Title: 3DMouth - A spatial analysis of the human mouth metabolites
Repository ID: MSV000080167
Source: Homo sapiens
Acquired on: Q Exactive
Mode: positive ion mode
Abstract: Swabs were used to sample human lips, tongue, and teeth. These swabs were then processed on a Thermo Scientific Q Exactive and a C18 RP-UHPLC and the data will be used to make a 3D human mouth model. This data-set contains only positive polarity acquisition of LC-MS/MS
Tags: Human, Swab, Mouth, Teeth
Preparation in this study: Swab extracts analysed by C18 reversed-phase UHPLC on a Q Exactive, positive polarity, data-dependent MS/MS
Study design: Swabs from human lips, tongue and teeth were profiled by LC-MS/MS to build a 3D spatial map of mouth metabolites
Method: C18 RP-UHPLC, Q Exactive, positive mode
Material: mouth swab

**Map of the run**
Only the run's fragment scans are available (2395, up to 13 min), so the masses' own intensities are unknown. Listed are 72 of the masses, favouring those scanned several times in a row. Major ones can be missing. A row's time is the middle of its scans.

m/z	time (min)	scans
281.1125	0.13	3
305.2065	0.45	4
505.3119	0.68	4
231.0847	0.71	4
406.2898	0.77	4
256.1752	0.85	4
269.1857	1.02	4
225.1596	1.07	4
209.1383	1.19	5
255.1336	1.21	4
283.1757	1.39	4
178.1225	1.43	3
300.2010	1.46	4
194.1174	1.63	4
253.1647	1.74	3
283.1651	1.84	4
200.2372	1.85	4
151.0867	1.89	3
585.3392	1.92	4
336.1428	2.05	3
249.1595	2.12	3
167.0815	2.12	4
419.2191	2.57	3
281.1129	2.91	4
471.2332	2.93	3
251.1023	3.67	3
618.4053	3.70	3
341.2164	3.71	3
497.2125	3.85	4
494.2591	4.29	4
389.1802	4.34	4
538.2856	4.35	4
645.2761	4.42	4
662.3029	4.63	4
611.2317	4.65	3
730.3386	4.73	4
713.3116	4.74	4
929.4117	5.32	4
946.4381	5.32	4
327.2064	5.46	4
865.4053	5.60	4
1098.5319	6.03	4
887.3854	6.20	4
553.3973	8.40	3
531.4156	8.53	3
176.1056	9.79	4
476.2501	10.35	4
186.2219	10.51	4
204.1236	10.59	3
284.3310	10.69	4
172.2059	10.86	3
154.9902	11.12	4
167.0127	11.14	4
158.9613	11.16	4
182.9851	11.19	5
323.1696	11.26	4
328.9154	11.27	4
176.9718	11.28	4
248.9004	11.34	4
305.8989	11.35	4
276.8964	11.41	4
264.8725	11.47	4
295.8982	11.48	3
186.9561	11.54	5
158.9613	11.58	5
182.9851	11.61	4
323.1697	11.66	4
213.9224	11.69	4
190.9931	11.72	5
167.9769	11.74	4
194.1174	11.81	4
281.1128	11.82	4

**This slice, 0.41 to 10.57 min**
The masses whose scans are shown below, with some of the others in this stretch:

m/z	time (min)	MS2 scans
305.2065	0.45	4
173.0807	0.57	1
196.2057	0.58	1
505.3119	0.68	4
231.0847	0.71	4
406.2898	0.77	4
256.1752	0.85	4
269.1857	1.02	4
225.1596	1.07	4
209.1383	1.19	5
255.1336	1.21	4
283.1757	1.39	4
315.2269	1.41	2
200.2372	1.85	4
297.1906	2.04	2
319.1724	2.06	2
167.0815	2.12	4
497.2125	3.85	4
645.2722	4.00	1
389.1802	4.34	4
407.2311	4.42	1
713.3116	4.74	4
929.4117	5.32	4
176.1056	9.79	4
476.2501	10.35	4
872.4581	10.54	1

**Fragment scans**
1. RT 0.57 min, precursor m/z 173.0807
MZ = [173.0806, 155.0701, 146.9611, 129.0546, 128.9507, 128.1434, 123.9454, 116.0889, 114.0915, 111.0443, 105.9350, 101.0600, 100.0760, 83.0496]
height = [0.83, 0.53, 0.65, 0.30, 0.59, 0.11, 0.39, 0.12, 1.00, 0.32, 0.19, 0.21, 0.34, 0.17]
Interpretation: Composition C8H13O4+; not identified further. This scan alone may not settle the call. Much of the strong signal is not assigned to this ion.

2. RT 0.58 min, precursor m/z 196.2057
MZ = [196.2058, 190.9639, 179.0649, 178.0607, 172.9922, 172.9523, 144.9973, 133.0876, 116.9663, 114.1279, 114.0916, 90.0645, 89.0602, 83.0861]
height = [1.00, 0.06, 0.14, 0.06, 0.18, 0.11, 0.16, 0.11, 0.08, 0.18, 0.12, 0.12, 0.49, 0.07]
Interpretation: Best ion formula, uncertain: C13H26N+. Much of the strong signal is not assigned to this ion.

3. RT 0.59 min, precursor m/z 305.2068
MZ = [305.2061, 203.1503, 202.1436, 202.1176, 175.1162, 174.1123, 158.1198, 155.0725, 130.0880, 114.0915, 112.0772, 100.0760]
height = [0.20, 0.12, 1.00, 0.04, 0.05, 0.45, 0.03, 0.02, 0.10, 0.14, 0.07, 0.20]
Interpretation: Tentative formulas, best first: C14H29N2O5+, score 0.86. The first would be C14H28N2O5 as [M+H]+. Assuming C14H29N2O5+: assigned product ions: 202.1436 C10H20NO3+, 174.1123 C8H16NO3+, 130.0880 C6H12NO2+, 114.0915 C6H12NO+, 112.0772 C6H10NO+, 100.0760 C5H10NO+. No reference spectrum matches.

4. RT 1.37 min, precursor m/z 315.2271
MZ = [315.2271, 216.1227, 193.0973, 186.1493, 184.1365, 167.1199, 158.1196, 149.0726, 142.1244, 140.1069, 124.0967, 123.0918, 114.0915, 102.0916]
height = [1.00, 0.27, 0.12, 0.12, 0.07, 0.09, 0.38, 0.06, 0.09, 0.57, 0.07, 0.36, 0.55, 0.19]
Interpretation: Best ion formula, uncertain: C16H31N2O4+. This spectrum alone may not be enough to confirm it. Confidence 0.61.
Fragment ions:
- m/z 102.0916 C5H12NO+
- m/z 114.0915 C6H12NO+
- m/z 123.0918 C7H11N2+
- m/z 140.1069 C8H14NO+
- m/z 142.1244 C8H16NO+
- m/z 149.0726 C8H9N2O+
- m/z 158.1196 C8H16NO2+
- m/z 167.1199 C9H15N2O+
- m/z 186.1493 C10H20NO2+
- m/z 216.1227 C10H18NO4+ loss of C6H13N
- m/z 315.2271 C16H31N2O4+ (precursor)

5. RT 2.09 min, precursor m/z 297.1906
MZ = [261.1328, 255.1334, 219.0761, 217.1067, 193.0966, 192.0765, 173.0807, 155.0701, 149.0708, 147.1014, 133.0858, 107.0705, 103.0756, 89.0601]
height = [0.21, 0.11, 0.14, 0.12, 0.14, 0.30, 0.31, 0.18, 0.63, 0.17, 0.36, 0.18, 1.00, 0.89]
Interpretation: Tentatively hexaethylene glycol monomethyl ether, COCCOCCOCCOCCOCCOCCO or a related isomer (C13H28O7, [M+H]+). Confidence 0.51. Class: Organooxygen compounds.
Fragment ions:
- m/z 89.0601 C4H9O2+
- m/z 103.0756 C5H11O2+
- m/z 107.0705 C4H11O3+
- m/z 133.0858 C6H13O3+
- m/z 147.1014 C7H15O3+
- m/z 217.1067 C10H17O5+
Chance of each structure for C13H28O7 [M+H]+:
- hexaethylene glycol monomethyl ether, COCCOCCOCCOCCOCCOCCO, p=42%
- something else, p=58%

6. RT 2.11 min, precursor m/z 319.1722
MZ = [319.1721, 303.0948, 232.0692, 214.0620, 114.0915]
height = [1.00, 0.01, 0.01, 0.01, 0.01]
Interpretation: Elutes with scan 5, and the two masses fit one molecule, C13H28O7, as [M+H]+ there and [M+Na]+ here. The ion is then C13H28NaO7+.

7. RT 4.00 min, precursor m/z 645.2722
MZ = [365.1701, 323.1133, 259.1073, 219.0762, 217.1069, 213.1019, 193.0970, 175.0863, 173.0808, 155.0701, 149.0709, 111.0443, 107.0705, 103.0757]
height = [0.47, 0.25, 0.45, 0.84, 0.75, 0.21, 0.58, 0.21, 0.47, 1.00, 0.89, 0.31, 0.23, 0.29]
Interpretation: Best ion formula, uncertain: C28H46NaO15+. Another ion of the same compound would help confirm this. Confidence 0.58.
Fragment ions:
- m/z 103.0757 C5H11O2+
- m/z 107.0705 C4H11O3+
- m/z 111.0443 C6H7O2+

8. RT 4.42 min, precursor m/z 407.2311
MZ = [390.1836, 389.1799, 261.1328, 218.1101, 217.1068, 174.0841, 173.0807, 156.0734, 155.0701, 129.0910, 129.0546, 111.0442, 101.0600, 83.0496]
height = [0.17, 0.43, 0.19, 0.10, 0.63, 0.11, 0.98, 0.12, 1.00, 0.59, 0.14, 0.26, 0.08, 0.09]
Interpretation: Best ion formula, uncertain: C19H35O9+. Another ion of the same compound would help confirm this. Confidence 0.81.
Fragment ions:
- m/z 83.0496 C5H7O+
- m/z 101.0600 C5H9O2+
- m/z 111.0442 C6H7O2+
- m/z 129.0546 C6H9O3+
- m/z 129.0910 C7H13O2+
- m/z 173.0807 C8H13O4+
- m/z 217.1068 C10H17O5+
- m/z 261.1328 C12H21O6+

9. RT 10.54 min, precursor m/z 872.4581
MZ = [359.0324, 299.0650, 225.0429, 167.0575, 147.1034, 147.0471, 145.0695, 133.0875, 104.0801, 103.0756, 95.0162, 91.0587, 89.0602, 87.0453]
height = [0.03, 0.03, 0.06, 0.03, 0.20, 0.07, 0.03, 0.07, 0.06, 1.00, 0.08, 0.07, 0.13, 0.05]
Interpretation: By mass alone: 89.0602 C4H9O2+, 87.0453 C4H7O2+. No formula scored well. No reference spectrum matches.

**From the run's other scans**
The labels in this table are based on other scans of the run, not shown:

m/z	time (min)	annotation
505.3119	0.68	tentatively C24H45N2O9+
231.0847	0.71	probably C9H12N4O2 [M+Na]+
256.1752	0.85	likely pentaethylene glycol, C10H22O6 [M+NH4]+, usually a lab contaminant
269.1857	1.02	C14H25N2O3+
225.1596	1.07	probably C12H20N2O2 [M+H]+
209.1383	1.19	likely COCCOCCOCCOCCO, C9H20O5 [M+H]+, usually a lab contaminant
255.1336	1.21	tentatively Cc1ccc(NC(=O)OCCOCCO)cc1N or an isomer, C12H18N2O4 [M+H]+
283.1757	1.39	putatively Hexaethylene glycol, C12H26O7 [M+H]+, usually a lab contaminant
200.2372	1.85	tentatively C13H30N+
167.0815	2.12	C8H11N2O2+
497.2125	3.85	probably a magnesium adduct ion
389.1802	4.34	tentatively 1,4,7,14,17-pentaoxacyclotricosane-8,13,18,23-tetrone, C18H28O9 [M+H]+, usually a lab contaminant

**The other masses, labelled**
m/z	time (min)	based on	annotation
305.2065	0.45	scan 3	not assigned
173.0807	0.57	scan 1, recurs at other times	probably C8H13O4+ (the spectrum may be mixed) (perhaps background, or a peak's tail)
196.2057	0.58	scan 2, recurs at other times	tentatively C13H26N+ (the spectrum may be mixed) (perhaps background, or a peak's tail)
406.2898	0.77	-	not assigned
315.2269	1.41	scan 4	tentatively C16H31N2O4+
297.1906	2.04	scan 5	tentatively hexaethylene glycol monomethyl ether or an isomer, C13H28O7 [M+H]+, usually a lab contaminant
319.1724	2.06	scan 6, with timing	probably [M+Na]+ of the molecule that gives 297.1906 (tentatively hexaethylene glycol monomethyl ether or an isomer), usually a lab contaminant
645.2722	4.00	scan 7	tentatively C28H46NaO15+
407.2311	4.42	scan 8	tentatively C19H35O9+
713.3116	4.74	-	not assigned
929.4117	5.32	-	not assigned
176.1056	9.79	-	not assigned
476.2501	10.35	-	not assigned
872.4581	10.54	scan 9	not assigned

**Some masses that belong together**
- At 2.04 min, 2 masses probably come from one molecule, tentatively hexaethylene glycol monomethyl ether or an isomer (C13H28O7), usually a lab contaminant: 297.1906 [M+H]+ and 319.1724 [M+Na]+.